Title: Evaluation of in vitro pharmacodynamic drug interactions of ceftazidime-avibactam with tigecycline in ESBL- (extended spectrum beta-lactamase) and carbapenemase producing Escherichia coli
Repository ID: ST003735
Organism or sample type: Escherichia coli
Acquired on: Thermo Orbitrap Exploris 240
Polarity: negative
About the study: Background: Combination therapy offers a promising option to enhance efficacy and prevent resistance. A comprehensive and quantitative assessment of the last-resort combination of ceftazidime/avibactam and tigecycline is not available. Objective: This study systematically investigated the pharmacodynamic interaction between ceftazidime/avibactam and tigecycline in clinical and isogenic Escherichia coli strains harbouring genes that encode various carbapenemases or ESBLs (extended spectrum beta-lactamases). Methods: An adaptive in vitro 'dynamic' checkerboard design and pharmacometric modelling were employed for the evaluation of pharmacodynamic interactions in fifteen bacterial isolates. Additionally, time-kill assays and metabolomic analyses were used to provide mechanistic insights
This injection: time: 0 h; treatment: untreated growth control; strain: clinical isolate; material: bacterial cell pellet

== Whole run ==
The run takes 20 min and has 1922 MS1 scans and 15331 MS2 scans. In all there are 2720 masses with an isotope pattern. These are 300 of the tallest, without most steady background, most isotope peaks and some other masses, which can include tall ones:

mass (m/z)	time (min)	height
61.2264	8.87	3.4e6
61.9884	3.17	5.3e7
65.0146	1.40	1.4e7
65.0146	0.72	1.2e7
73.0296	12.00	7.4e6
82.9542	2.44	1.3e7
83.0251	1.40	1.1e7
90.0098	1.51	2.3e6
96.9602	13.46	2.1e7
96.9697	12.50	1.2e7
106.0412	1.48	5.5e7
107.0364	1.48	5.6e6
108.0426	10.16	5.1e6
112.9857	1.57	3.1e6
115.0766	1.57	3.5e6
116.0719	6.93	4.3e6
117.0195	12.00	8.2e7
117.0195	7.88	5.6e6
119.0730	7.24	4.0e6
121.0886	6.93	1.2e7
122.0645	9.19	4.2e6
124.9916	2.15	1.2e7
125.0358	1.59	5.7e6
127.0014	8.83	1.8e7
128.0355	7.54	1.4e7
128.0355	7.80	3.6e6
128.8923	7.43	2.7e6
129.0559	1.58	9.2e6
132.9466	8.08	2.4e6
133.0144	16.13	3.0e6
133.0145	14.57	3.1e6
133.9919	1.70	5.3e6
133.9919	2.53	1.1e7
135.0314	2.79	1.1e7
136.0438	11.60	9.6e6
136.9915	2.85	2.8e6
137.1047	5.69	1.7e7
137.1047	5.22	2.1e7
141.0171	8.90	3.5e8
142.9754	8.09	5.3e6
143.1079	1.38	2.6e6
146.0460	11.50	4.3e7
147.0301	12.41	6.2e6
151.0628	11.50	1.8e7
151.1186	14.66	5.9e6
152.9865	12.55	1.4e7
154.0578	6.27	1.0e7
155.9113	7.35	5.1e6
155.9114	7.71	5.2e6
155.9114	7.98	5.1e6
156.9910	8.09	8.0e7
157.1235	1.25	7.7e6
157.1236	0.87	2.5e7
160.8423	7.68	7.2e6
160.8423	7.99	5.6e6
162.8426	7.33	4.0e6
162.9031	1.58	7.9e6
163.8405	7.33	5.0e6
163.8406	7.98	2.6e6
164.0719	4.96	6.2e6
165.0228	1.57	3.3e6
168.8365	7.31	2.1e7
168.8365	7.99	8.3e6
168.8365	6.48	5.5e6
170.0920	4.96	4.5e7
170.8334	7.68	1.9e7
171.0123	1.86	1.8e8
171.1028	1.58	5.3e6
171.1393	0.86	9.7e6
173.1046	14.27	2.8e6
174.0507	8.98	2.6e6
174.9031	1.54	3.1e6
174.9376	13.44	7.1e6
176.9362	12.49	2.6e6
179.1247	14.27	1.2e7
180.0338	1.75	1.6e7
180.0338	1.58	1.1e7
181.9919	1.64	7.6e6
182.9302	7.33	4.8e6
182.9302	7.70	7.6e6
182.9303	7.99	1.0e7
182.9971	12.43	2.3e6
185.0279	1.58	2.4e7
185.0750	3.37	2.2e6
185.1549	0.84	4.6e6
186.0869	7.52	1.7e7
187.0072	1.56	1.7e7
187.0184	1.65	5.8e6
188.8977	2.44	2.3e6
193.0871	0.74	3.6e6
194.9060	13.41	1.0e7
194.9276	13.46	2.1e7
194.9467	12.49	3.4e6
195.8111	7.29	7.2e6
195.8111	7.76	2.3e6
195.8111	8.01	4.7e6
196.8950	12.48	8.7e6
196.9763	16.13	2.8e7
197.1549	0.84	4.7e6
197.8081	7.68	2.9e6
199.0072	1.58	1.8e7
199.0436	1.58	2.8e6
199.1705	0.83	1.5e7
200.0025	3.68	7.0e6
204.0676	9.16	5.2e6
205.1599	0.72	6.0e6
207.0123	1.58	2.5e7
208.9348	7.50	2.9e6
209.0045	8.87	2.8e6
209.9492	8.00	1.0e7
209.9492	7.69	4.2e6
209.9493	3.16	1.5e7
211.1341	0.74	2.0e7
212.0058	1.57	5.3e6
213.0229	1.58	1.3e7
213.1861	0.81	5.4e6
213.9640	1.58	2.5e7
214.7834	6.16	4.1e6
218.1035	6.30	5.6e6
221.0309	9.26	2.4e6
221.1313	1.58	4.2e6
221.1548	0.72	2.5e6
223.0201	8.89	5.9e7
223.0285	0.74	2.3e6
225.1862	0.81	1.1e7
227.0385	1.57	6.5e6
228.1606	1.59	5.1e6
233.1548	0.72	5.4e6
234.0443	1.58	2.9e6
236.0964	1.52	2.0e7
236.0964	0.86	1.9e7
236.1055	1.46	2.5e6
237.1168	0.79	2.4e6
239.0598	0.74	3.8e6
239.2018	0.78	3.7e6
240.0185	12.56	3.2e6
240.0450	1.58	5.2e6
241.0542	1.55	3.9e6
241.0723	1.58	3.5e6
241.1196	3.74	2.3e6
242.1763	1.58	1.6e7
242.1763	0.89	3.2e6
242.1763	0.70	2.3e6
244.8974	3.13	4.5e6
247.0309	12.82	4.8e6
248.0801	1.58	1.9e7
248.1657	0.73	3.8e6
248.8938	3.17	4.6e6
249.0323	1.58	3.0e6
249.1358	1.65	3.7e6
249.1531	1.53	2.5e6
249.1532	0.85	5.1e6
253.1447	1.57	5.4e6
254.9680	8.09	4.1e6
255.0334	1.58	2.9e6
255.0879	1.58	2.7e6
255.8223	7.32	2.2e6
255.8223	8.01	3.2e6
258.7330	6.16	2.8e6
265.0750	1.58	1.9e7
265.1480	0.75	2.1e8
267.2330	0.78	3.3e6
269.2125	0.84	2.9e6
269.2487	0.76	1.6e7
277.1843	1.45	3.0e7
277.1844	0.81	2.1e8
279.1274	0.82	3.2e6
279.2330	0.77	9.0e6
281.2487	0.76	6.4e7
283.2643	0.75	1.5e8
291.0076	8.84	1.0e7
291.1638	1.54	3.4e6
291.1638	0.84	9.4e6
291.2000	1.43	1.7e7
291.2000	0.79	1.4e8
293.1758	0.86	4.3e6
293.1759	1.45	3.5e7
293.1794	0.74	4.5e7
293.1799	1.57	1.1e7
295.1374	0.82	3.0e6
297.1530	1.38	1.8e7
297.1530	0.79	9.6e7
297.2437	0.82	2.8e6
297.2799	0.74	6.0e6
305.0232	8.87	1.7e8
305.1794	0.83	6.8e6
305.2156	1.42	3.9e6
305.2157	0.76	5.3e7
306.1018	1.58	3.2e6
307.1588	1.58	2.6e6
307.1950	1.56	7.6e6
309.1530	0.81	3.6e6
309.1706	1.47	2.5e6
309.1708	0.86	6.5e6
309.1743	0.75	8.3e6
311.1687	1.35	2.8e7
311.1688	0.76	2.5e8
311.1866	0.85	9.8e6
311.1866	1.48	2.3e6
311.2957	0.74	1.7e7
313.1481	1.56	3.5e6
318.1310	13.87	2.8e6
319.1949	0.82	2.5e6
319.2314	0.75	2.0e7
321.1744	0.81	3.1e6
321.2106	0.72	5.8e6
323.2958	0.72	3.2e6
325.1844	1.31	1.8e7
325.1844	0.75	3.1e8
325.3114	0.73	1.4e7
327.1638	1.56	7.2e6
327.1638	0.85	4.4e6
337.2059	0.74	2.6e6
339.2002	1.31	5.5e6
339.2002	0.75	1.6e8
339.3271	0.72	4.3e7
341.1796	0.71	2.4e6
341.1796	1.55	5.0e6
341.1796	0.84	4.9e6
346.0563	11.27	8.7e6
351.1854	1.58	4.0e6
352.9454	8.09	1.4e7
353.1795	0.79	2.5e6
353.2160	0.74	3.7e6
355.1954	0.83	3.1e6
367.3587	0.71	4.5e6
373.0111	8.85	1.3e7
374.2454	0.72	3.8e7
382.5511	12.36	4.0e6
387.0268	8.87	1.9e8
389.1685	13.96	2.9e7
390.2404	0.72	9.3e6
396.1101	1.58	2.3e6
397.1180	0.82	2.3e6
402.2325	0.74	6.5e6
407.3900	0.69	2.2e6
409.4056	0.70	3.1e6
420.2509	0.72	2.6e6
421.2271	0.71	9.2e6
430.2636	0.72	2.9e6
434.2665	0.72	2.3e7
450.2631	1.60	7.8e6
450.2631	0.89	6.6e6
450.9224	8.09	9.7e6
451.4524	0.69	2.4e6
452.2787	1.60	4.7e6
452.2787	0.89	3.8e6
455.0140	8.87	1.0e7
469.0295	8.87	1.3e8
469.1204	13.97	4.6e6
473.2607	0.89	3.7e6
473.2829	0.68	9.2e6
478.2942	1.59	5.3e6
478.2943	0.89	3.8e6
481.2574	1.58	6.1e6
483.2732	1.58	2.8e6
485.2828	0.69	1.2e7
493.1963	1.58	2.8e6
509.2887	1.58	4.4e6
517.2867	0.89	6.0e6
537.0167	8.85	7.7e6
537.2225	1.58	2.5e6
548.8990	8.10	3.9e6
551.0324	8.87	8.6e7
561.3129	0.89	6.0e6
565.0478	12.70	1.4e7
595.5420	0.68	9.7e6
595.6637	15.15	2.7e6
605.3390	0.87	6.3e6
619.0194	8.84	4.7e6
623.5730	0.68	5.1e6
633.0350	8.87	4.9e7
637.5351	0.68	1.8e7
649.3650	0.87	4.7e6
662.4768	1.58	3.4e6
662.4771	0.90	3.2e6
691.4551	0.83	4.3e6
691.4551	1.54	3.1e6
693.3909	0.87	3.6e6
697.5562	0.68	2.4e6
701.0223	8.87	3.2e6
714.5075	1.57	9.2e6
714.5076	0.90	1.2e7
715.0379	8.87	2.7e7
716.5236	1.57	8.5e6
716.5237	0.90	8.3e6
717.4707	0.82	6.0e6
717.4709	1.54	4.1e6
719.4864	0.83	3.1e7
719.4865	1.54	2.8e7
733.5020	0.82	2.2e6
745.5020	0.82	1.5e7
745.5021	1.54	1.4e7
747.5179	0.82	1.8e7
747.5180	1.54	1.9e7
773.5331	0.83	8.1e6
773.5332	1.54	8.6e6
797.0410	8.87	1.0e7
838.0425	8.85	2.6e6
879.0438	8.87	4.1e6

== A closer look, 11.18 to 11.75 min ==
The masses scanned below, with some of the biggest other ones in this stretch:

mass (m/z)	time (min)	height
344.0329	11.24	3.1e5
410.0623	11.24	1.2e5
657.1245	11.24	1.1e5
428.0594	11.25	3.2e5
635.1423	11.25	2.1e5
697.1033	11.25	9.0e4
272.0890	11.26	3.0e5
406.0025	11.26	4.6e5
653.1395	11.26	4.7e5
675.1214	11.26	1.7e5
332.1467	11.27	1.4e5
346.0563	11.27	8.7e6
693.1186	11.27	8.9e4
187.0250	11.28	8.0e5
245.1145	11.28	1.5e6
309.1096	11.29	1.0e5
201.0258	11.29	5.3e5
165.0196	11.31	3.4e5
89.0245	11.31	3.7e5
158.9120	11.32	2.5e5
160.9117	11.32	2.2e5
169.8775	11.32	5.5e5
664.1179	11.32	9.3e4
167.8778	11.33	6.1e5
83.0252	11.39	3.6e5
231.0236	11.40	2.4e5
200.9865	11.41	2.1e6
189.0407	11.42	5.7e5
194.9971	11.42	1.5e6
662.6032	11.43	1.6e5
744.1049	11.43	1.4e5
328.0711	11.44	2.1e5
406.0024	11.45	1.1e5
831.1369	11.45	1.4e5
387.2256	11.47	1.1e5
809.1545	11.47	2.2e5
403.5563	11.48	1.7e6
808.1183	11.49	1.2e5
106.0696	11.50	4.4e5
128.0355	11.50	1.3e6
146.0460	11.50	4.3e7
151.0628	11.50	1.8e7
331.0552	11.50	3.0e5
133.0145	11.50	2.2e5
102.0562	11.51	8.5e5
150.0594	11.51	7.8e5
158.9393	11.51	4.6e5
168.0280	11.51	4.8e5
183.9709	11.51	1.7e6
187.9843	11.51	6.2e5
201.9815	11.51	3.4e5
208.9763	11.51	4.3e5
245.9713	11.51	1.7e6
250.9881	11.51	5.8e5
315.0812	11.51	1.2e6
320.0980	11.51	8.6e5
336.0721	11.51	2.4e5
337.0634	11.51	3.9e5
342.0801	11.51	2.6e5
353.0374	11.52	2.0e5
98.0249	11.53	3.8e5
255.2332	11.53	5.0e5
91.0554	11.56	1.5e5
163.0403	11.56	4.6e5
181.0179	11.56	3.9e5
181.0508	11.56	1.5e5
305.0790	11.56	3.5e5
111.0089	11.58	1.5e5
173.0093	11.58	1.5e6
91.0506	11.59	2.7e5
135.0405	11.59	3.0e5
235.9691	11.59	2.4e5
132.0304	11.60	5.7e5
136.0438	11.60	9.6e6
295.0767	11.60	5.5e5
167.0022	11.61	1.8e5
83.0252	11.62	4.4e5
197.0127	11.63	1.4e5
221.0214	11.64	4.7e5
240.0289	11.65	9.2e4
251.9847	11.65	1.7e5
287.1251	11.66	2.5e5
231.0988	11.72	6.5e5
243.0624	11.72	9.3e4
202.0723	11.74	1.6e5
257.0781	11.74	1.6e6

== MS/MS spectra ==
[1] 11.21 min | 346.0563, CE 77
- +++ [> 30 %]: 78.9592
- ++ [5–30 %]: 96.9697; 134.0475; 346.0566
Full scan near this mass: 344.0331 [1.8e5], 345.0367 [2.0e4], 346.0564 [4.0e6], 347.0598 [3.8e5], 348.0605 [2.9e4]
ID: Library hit: adenosine 5'-monophosphate; C10H14N5O7P; [M-H]-; Nc1ncnc2c1ncn2C1OC(COP(=O)(O)O)C(O)C1O. The spectrum does not separate it from 3'-AMP (Nc1ncnc2c1ncn2C1OC(CO)C(OP(=O)(O)O)C1O). Class: Nucleosides, nucleotides, and analogues / Purine nucleotides.
Peaks: 78.9592: O3P- | 96.9697: H2O4P- | 134.0475: C5H4N5- | 346.0566: C10H13N5O7P- (precursor)

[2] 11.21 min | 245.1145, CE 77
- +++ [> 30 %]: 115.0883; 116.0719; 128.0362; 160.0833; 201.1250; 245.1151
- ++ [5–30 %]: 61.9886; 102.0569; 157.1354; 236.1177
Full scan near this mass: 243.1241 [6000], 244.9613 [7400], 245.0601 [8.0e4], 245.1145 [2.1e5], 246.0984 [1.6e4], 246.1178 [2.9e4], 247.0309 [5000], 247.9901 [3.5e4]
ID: The ion is C10H17N2O5-.
Peaks: 102.0569: C4H8NO2- | 115.0883: C5H11N2O- | 116.0719: C5H10NO2- | 128.0362: C5H6NO3- | 157.1354: C8H17N2O- | 201.1250: C9H17N2O3- | 245.1151: C10H17N2O5- (precursor)

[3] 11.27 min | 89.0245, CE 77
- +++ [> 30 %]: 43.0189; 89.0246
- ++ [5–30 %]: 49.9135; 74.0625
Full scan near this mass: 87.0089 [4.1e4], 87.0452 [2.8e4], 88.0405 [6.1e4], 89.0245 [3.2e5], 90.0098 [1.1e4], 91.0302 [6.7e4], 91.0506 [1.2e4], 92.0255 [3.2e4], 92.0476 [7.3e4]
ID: The ion is C3H5O3-.
Peaks: 43.0189: C2H3O- | 89.0246: C3H5O3- (precursor)

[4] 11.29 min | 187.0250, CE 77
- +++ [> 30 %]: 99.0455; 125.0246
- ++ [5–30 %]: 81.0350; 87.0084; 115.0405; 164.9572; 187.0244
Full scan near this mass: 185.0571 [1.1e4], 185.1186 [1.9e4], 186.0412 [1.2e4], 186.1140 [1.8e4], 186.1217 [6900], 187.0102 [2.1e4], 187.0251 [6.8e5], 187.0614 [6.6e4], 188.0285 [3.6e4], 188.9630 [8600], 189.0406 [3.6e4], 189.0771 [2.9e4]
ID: The ion is C7H7O6-.
Peaks: 81.0350: C5H5O- | 87.0084: C3H3O3- | 99.0455: C5H7O2- | 115.0405: C5H7O3- | 125.0246: C6H5O3- | 187.0244: C7H7O6- (precursor)

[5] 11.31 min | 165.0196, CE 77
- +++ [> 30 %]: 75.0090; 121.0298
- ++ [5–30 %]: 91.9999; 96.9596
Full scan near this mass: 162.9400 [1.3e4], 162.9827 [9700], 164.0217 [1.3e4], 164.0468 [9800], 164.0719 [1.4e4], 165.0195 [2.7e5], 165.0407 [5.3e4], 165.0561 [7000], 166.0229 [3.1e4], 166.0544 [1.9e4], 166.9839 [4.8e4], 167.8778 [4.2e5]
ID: C8H5O4-; most likely C8H6O4 as [M-H]-. No structure assigned.
Ranked candidates for C8H6O4 [M-H]-: Terephthalic acid, O=C(O)c1ccc(C(=O)O)cc1 (0.36) | none of these (0.64)
Peaks: 121.0298: C7H5O2-

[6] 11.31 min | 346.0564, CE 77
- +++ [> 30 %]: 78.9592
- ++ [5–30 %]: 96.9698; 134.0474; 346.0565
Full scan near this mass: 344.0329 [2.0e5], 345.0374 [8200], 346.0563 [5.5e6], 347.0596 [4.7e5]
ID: C10H14N5O7P, seen as [M-H]-. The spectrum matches adenosine 5'-monophosphate, Nc1ncnc2c1ncn2C1OC(COP(=O)(O)O)C(O)C1O (MSI level 2). The isomer 3'-AMP (Nc1ncnc2c1ncn2C1OC(CO)C(OP(=O)(O)O)C1O) fits about as well.
Peaks: 78.9592: O3P- | 96.9698: H2O4P- | 134.0474: C5H4N5- | 346.0565: C10H13N5O7P- (precursor)

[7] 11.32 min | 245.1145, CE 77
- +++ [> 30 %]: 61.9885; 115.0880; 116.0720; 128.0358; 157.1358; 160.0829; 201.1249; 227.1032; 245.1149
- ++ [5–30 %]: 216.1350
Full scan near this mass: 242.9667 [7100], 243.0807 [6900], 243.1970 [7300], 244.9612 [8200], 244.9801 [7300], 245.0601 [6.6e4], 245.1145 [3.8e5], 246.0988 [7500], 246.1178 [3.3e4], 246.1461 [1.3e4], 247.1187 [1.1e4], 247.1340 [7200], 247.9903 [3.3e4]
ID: The ion is C10H17N2O5-. Class: Carboxylic acids and derivatives.
Peaks: 115.0880: C5H11N2O- | 116.0720: C5H10NO2- | 128.0358: C5H6NO3- | 201.1249: C9H17N2O3- | 227.1032: C10H15N2O4- | 245.1149: C10H17N2O5- (precursor)

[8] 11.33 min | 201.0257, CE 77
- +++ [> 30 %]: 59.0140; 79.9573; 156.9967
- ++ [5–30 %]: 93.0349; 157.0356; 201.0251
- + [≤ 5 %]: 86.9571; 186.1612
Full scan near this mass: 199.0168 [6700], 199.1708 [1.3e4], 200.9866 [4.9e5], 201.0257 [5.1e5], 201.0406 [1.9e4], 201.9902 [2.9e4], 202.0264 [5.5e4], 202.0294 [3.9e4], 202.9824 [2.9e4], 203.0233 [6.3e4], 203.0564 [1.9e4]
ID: Not annotated. The spectrum may be mixed.

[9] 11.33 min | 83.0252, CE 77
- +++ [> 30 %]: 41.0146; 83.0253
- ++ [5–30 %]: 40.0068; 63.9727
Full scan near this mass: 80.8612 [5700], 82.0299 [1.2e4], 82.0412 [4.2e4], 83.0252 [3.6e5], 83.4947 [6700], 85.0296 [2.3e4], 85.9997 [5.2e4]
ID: The ion is C3H3N2O-.
Ranked candidates for C3H4N2O [M-H]-: 1,3-Dihydroimidazol-2-one, O=c1[nH]cc[nH]1 (0.28) | Cyanoacetamide, N#CCC(N)=O (0.04) | 4H-1,3-oxazol-5-imine, N=C1CN=CO1 (0.04) | none of these (0.64)

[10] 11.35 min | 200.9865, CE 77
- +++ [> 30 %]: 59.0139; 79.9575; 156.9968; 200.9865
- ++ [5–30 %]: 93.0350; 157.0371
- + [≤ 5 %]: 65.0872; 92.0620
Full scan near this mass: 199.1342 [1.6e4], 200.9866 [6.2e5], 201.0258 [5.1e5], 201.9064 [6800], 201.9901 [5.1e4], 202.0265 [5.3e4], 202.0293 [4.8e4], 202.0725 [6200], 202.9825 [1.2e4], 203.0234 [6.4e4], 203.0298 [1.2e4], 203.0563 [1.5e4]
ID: C7H5O5S-; most likely C7H6O5S as [M-H]-. No structure assigned. Class: Benzene and substituted derivatives.
Ranked candidates for C7H6O5S [M-H]-: 4-sulfobenzoic acid, O=C(O)c1ccc(S(=O)(=O)O)cc1 (0.27) | 3-Sulfobenzoic acid, O=C(O)c1cccc(S(=O)(=O)O)c1 (0.08) | 2-sulfobenzoic acid, O=C(O)c1ccccc1S(=O)(=O)O (0.08) | none of these (0.57)
Peaks: 93.0350: C6H5O- | 156.9968: C6H5O3S- | 200.9865: C7H5O5S- (precursor)

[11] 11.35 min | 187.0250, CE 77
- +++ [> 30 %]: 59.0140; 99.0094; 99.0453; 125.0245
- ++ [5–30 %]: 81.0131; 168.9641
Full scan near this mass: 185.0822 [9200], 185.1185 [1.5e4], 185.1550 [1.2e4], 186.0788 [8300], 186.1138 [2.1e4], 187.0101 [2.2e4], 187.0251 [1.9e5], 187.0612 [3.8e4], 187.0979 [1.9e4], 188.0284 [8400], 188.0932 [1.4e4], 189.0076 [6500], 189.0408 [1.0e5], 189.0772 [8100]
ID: The ion is C7H7O6-.
Peaks: 59.0140: C2H3O2- | 99.0094: C4H3O3- | 99.0453: C5H7O2- | 125.0245: C6H5O3-

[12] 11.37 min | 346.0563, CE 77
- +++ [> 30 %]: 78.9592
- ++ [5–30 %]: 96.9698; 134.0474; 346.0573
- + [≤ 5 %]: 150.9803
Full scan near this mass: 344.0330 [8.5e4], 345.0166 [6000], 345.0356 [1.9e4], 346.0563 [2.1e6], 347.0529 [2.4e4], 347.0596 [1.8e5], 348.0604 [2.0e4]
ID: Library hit: adenosine 5'-monophosphate; C10H14N5O7P; [M-H]-; Nc1ncnc2c1ncn2C1OC(COP(=O)(O)O)C(O)C1O. Alternative with the same formula: 3'-AMP (Nc1ncnc2c1ncn2C1OC(CO)C(OP(=O)(O)O)C1O). (Nucleosides, nucleotides, and analogues / Purine nucleotides).
Peaks: 78.9592: O3P- | 96.9698: H2O4P- | 134.0474: C5H4N5- | 150.9803: C3H4O5P- | 346.0573: C10H13N5O7P- (precursor)

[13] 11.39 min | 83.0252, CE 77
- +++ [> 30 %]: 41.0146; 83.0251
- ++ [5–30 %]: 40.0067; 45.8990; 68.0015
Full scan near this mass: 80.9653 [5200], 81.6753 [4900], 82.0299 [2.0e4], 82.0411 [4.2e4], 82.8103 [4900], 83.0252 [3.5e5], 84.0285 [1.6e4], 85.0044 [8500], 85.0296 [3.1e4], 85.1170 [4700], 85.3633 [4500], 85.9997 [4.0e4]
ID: C3H3N2O-; most likely C3H4N2O as [M-H]-. No structure assigned.
Ranked candidates for C3H4N2O [M-H]-: N-cyanoacetamide, CC(=O)NC#N (0.43) | none of these (0.57)
Peaks: 68.0015: C2N2O-• | 83.0251: C3H3N2O- (precursor)

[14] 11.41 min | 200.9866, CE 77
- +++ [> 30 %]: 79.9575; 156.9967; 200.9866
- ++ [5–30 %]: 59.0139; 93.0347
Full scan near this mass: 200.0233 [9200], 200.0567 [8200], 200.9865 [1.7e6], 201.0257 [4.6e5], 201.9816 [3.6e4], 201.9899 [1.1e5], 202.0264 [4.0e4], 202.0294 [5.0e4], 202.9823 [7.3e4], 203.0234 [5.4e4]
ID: C7H5O5S-; most likely C7H6O5S as [M-H]-. No structure assigned. Class: Benzene and substituted derivatives.
Ranked candidates for C7H6O5S [M-H]-: 4-sulfobenzoic acid, O=C(O)c1ccc(S(=O)(=O)O)cc1 (0.27) | 3-Sulfobenzoic acid, O=C(O)c1cccc(S(=O)(=O)O)c1 (0.08) | 2-sulfobenzoic acid, O=C(O)c1ccccc1S(=O)(=O)O (0.08) | none of these (0.57)
Peaks: 93.0347: C6H5O- | 156.9967: C6H5O3S- | 200.9866: C7H5O5S- (precursor)

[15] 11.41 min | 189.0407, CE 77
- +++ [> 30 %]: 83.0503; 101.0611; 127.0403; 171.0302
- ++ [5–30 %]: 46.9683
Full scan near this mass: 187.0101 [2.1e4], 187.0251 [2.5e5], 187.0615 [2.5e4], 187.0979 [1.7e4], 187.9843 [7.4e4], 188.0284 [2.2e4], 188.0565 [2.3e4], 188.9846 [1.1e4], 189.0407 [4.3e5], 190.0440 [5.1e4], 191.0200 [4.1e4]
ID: C7H9O6-; most likely C7H10O6 as [M-H]-. No structure assigned.
Ranked candidates for C7H10O6 [M-H]-: 3-carboxyadipic acid, O=C(O)CCC(CC(=O)O)C(=O)O (0.37) | 2-[(E)-3-hydroperoxyprop-2-enyl]butanedioic acid, O=C(O)CC(CC=COO)C(=O)O (0.03) | none of these (0.60)
Peaks: 83.0503: C5H7O- | 101.0611: C5H9O2- | 127.0403: C6H7O3- | 171.0302: C7H7O5-

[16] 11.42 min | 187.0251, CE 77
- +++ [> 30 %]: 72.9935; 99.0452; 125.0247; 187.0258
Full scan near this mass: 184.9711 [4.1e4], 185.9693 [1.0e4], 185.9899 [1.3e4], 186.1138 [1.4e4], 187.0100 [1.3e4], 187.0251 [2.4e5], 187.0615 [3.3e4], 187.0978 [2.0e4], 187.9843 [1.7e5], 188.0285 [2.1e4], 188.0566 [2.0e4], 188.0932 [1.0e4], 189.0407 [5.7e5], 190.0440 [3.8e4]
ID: The ion is C7H7O6-.
Peaks: 72.9935: C2HO3- | 99.0452: C5H7O2- | 125.0247: C6H5O3- | 187.0258: C7H7O6- (precursor)

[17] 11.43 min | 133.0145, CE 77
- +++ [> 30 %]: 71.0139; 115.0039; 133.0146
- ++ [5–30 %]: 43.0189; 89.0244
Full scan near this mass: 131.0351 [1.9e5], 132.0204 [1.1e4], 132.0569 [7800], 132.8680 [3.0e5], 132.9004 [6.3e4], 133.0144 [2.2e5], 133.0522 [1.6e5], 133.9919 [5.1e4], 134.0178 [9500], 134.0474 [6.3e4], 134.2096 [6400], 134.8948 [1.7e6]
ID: The ion is C4H5O5-. This scan alone may not settle the call. The spectrum may be mixed.
Peaks: 43.0189: C2H3O- | 71.0139: C3H3O2- | 89.0244: C3H5O3- | 115.0039: C4H3O4- | 133.0146: C4H5O5- (precursor)

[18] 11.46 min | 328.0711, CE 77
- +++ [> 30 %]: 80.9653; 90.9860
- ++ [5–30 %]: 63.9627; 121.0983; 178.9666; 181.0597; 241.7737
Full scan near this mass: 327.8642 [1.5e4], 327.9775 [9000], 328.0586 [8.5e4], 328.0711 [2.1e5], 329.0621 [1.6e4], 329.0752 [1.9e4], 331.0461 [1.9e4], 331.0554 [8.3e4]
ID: Likely inorganic or metal-containing ion.

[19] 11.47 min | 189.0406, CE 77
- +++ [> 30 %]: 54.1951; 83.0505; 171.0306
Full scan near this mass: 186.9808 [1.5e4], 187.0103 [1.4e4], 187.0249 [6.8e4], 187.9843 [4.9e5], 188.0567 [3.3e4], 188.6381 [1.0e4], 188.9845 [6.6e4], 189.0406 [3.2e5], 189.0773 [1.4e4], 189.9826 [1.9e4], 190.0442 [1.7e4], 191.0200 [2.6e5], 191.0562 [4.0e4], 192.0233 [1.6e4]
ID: C7H9O6-; most likely C7H10O6 as [M-H]-. No structure assigned. This scan alone may not settle the call.
Ranked candidates for C7H10O6 [M-H]-: 3-carboxyadipic acid, O=C(O)CCC(CC(=O)O)C(=O)O (0.33) | 2-[(E)-3-hydroperoxyprop-2-enyl]butanedioic acid, O=C(O)CC(CC=COO)C(=O)O (0.03) | none of these (0.64)
Peaks: 83.0505: C5H7O- | 171.0306: C7H7O5-

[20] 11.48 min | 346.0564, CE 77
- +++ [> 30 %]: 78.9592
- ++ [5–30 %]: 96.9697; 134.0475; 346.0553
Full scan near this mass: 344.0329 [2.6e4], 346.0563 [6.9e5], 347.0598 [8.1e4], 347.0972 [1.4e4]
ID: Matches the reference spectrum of adenosine 5'-monophosphate. Formula C10H14N5O7P, ion [M-H]-, structure Nc1ncnc2c1ncn2C1OC(COP(=O)(O)O)C(O)C1O. Could also be 3'-AMP (Nc1ncnc2c1ncn2C1OC(CO)C(OP(=O)(O)O)C1O). Belongs to Nucleosides, nucleotides, and analogues / Purine nucleotides.
Peaks: 78.9592: O3P- | 96.9697: H2O4P- | 134.0475: C5H4N5- | 346.0553: C10H13N5O7P- (precursor)

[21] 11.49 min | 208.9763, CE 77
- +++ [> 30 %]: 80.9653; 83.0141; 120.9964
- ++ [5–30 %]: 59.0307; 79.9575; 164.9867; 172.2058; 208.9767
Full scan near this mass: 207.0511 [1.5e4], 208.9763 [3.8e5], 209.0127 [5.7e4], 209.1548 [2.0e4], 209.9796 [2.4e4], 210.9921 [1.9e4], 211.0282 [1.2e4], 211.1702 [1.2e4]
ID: C5H5O7S-; most likely C5H6O7S as [M-H]-. No structure assigned.
Ranked candidates for C5H6O7S [M-H]-: 2-(sulfomethyl)but-2-enedioic acid, O=C(O)C=C(CS(=O)(=O)O)C(=O)O (0.20) | O=C(O)C=C(CC(=O)O)S(=O)(=O)O (in silico) (0.06) | none of these (0.74)
Peaks: 80.9653: HO3S- | 83.0141: C4H3O2- | 120.9964: C3H5O3S- | 164.9867: C4H5O5S- | 208.9767: C5H5O7S- (precursor)

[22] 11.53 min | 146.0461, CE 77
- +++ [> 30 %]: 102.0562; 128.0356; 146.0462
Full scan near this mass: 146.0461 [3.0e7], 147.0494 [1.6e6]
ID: C5H9NO4, seen as [M-H]-; assigned to glutamic acid, NC(CCC(=O)O)C(=O)O. Class: Carboxylic acids and derivatives.
Ranked candidates for C5H9NO4 [M-H]-: glutamic acid, NC(CCC(=O)O)C(=O)O (0.96) | none of these (0.04)
Peaks: 102.0562: C4H8NO2- | 128.0356: C5H6NO3- | 146.0462: C5H8NO4- (precursor)

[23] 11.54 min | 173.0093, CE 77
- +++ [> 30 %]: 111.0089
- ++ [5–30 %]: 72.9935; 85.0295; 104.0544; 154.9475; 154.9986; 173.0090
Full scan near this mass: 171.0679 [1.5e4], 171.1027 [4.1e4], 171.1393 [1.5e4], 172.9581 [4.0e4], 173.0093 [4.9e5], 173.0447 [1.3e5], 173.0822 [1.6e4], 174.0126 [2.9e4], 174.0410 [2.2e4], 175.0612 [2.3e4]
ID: The ion is C6H5O6-. Class: Carboxylic acids and derivatives.
Peaks: 72.9935: C2HO3- | 85.0295: C4H5O2- | 111.0089: C5H3O3- | 173.0090: C6H5O6- (precursor)

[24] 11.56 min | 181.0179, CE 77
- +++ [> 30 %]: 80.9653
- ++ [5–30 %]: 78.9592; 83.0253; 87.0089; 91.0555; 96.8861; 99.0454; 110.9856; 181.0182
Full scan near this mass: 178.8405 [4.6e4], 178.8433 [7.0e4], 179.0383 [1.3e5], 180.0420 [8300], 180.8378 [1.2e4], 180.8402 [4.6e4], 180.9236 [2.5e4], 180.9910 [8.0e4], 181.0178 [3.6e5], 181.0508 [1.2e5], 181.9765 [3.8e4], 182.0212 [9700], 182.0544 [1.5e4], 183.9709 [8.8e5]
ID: C5H9O5S-; most likely C5H10O5S as [M-H]-. No structure assigned.
Peaks: 80.9653: HO3S- | 87.0089: C3H3O3- | 99.0454: C5H7O2- | 181.0182: C5H9O5S- (precursor)

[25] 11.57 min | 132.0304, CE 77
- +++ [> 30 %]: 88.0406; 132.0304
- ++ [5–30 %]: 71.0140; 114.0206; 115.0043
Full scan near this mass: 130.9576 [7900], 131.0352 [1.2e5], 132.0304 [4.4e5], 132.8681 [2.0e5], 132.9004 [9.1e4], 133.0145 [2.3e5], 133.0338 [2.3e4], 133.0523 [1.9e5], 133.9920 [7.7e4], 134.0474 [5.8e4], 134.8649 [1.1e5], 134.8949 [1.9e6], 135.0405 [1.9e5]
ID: C4H7NO4, seen as [M-H]-; assigned to Aspartic acid, NC(CC(=O)O)C(=O)O. Class: Carboxylic acids and derivatives.
Ranked candidates for C4H7NO4 [M-H]-: Aspartic acid, NC(CC(=O)O)C(=O)O (0.97) | none of these (0.03)
Peaks: 71.0140: C3H3O2- | 88.0406: C3H6NO2- | 114.0206: C4H4NO3- | 115.0043: C4H3O4- | 132.0304: C4H6NO4- (precursor)

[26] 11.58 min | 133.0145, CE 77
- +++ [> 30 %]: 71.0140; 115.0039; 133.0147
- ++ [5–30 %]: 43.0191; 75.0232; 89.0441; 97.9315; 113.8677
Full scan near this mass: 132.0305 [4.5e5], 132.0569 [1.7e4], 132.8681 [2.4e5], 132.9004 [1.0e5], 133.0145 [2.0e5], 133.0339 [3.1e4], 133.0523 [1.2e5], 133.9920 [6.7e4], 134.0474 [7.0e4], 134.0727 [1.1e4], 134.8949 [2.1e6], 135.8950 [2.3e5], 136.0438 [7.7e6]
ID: The ion is C4H5O5-.
Peaks: 43.0191: C2H3O- | 71.0140: C3H3O2- | 115.0039: C4H3O4- | 133.0147: C4H5O5- (precursor)

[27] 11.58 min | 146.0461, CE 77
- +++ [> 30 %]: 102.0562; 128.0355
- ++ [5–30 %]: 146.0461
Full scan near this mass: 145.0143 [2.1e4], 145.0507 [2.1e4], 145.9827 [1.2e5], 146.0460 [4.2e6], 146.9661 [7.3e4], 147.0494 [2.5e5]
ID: The ion is C5H8NO4-.
Peaks: 102.0562: C4H8NO2- | 128.0355: C5H6NO3- | 146.0461: C5H8NO4- (precursor)

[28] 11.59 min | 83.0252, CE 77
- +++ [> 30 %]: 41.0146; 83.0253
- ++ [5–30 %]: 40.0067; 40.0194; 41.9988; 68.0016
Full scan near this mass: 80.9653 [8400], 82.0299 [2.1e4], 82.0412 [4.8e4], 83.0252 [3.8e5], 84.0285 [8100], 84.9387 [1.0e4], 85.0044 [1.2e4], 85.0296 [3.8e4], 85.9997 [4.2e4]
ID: The ion is C3H3N2O-.
Peaks: 40.0194: C2H2N- | 41.9988: CNO- | 68.0016: C2N2O-• | 83.0253: C3H3N2O- (precursor)

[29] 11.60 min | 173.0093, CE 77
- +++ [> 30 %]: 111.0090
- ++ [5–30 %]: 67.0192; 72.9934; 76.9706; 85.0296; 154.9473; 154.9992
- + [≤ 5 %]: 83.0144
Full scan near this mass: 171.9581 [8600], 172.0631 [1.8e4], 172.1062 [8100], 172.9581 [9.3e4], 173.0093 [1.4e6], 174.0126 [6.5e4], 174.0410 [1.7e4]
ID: The ion is C6H5O6-.
Peaks: 67.0192: C4H3O- | 72.9934: C2HO3- | 85.0296: C4H5O2- | 111.0090: C5H3O3-

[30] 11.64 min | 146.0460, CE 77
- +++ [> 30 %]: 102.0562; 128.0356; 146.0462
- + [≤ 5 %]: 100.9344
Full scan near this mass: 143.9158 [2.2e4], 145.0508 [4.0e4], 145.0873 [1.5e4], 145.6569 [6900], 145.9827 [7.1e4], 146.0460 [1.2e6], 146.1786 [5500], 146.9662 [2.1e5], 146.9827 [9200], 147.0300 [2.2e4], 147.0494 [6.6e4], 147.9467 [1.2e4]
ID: C5H9NO4, seen as [M-H]-; assigned to glutamic acid, NC(CCC(=O)O)C(=O)O. Class: Carboxylic acids and derivatives.
Ranked candidates for C5H9NO4 [M-H]-: glutamic acid, NC(CCC(=O)O)C(=O)O (0.94) | none of these (0.06)
Peaks: 102.0562: C4H8NO2- | 128.0356: C5H6NO3- | 146.0462: C5H8NO4- (precursor)

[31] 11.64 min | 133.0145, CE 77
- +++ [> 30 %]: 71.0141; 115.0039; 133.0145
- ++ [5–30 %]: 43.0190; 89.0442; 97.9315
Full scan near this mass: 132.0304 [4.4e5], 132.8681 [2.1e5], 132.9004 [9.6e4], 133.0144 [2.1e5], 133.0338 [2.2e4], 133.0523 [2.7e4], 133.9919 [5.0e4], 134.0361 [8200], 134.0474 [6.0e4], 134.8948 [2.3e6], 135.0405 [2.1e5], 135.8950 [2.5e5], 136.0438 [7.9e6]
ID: The ion is C4H5O5-.
Peaks: 43.0190: C2H3O- | 71.0141: C3H3O2- | 115.0039: C4H3O4- | 133.0145: C4H5O5- (precursor)

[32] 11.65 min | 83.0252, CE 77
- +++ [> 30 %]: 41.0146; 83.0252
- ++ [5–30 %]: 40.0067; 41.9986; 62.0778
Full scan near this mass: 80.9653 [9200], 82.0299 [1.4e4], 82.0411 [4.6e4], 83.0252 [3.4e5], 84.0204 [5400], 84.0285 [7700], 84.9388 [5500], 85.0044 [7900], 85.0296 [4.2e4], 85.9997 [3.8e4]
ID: C3H3N2O-; most likely C3H4N2O as [M-H]-. No structure assigned.
Ranked candidates for C3H4N2O [M-H]-: N-cyanoacetamide, CC(=O)NC#N (0.32) | none of these (0.68)
Peaks: 41.9986: CNO- | 83.0252: C3H3N2O- (precursor)

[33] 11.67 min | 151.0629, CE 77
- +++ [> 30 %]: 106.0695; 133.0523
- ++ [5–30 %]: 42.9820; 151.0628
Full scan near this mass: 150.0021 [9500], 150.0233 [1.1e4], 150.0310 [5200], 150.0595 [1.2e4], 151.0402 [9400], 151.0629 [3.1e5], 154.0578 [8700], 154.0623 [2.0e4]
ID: Ion formula probably C6H7N4O-. This scan alone may not settle the call. Much of the strong signal is not assigned to this ion.

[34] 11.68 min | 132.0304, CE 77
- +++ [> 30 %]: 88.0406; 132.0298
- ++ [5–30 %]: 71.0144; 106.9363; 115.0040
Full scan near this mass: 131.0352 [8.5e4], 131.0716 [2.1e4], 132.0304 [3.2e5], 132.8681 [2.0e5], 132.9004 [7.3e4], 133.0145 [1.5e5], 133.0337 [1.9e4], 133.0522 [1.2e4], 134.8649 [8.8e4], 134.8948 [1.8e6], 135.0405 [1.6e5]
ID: C4H7NO4, seen as [M-H]-; assigned to Aspartic acid, NC(CC(=O)O)C(=O)O. Class: Carboxylic acids and derivatives.
Ranked candidates for C4H7NO4 [M-H]-: Aspartic acid, NC(CC(=O)O)C(=O)O (0.97) | none of these (0.03)
Peaks: 71.0144: C3H3O2- | 88.0406: C3H6NO2- | 115.0040: C4H3O4- | 132.0298: C4H6NO4- (precursor)

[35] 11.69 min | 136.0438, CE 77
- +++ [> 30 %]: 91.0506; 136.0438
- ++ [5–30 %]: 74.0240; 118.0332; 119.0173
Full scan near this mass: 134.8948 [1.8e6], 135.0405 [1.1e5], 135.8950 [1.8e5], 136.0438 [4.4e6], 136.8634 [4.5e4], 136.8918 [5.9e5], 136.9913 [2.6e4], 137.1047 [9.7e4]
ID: Ion formula probably C4H10NO2S-.

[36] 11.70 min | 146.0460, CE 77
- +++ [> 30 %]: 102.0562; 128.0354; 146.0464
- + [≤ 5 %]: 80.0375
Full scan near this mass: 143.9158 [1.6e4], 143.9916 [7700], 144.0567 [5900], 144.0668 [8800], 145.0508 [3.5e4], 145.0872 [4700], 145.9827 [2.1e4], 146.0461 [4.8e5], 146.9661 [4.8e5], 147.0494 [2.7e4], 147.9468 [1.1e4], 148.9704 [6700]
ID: Tentatively glutamic acid, NC(CCC(=O)O)C(=O)O or a related isomer (C5H9NO4, [M-H]-).
Ranked candidates for C5H9NO4 [M-H]-: glutamic acid, NC(CCC(=O)O)C(=O)O (0.48) | threo-beta-Methylaspartic acid, CC(C(=O)O)C(N)C(=O)O (0.16) | 3-Aminopentanedioic acid, NC(CC(=O)O)CC(=O)O (0.06) | none of these (0.30)
Peaks: 102.0562: C4H8NO2- | 128.0354: C5H6NO3- | 146.0464: C5H8NO4- (precursor)

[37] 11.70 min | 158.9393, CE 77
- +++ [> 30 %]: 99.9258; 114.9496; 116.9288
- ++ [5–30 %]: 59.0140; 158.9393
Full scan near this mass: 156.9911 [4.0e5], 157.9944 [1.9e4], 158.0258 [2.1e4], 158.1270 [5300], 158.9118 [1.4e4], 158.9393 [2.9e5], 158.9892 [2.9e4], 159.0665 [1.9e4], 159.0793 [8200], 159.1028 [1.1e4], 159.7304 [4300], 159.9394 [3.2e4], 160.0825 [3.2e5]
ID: Likely inorganic or metal-containing ion.

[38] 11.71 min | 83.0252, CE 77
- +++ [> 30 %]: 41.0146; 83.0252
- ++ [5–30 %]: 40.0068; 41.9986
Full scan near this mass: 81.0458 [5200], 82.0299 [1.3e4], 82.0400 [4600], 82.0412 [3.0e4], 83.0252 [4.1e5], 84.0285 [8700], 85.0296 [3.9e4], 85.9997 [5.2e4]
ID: C3H3N2O-; most likely C3H4N2O as [M-H]-. No structure assigned.
Ranked candidates for C3H4N2O [M-H]-: N-cyanoacetamide, CC(=O)NC#N (0.32) | none of these (0.68)
Peaks: 41.9986: CNO- | 83.0252: C3H3N2O- (precursor)

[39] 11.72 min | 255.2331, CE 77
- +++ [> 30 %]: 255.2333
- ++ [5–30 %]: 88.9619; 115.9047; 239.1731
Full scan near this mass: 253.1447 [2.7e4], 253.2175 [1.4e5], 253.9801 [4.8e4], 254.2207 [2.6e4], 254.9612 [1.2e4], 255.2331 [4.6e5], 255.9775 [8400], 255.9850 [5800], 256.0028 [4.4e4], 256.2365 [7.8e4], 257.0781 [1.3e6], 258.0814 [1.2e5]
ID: The ion is C16H31O2-.

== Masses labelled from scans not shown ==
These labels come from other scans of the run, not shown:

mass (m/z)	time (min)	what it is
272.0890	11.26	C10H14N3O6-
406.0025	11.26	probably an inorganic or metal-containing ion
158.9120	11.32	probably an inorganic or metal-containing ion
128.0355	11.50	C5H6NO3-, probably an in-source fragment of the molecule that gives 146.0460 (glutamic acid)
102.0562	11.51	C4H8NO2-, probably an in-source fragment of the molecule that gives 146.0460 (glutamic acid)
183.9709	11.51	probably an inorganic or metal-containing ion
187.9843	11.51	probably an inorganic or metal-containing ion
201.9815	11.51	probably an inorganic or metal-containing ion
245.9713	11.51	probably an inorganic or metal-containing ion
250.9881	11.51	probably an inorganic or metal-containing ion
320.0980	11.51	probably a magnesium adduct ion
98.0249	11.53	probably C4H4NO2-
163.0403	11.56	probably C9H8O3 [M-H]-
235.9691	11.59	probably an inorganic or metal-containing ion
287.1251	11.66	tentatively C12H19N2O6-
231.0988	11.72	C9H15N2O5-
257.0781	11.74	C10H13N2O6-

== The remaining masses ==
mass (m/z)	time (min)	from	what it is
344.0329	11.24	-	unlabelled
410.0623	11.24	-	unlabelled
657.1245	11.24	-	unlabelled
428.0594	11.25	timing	probably [M-H+CH3COONa]- of the molecule that gives 346.0563 (putatively adenosine 5'-monophosphate or an isomer)
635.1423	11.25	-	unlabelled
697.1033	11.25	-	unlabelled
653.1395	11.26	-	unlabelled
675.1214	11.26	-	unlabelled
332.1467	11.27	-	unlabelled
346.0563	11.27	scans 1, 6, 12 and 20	putatively adenosine 5'-monophosphate or an isomer, C10H14N5O7P [M-H]-
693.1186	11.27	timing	probably [2M-H]- of the molecule that gives 346.0563 (putatively adenosine 5'-monophosphate or an isomer)
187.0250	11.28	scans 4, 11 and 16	C7H7O6-
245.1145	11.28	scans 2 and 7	C10H17N2O5-
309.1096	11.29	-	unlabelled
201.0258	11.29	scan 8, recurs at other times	unlabelled (perhaps background, or a peak's tail)
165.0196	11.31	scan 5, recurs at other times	probably C8H6O4 [M-H]- (perhaps background, or a peak's tail)
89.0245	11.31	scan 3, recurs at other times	C3H5O3- (perhaps background, or a peak's tail)
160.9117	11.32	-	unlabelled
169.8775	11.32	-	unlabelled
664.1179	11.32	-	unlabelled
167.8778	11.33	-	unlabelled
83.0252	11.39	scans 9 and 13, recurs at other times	probably C3H4N2O [M-H]- (perhaps background, or a peak's tail)
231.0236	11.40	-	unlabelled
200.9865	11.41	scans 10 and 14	probably C7H6O5S [M-H]-
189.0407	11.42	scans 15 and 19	probably C7H10O6 [M-H]-
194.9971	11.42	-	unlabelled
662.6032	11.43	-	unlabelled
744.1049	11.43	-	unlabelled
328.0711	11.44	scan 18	probably an inorganic or metal-containing ion
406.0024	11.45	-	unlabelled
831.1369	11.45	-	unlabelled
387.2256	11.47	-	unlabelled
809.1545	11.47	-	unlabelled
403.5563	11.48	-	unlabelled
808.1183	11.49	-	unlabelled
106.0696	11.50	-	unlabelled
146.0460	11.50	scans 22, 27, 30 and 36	glutamic acid, C5H9NO4 [M-H]-
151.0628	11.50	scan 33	tentatively C6H7N4O- (the spectrum may be mixed)
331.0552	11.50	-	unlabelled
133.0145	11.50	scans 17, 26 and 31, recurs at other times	probably C4H5O5- (the spectrum may be mixed) (perhaps background, or a peak's tail)
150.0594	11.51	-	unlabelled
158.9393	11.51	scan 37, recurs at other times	probably an inorganic or metal-containing ion (perhaps background, or a peak's tail)
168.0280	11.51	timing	probably [M+Na-2H]- of the molecule that gives 146.0460 (glutamic acid)
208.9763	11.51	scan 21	probably C5H6O7S [M-H]-
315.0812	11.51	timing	probably [2M+Na-2H]- of the molecule that gives 146.0460 (glutamic acid)
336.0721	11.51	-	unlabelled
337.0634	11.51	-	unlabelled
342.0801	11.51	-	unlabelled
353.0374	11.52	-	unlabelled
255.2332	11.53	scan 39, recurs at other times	probably C16H31O2- (perhaps background, or a peak's tail)
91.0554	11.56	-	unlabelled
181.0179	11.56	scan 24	probably C5H10O5S [M-H]-
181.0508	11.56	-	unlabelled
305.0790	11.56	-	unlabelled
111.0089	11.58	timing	probably an in-source fragment of the molecule that gives 173.0093 (C6H5O6-)
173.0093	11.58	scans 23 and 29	C6H5O6-
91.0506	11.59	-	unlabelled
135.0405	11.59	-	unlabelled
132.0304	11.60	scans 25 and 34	Aspartic acid, C4H7NO4 [M-H]-
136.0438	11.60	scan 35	tentatively C4H10NO2S-
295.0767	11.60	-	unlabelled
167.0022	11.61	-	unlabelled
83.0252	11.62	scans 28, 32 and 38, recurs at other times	probably C3H4N2O [M-H]- (perhaps background, or a peak's tail)
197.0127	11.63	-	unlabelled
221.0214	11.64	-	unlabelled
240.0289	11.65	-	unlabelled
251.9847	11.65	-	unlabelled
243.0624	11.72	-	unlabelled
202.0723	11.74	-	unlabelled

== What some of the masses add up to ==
- At 11.27 min, 3 masses probably come from one molecule, putatively adenosine 5'-monophosphate or an isomer (C10H14N5O7P): 346.0563 [M-H]-, 428.0594 [M-H+CH3COONa]- and 693.1186 [2M-H]-.
- At 11.50 min, 5 masses probably come from one molecule, glutamic acid (C5H9NO4): 146.0460 [M-H]-, 168.0280 [M+Na-2H]-, 315.0812 [2M+Na-2H]-, 102.0562 fragment and 128.0355 fragment.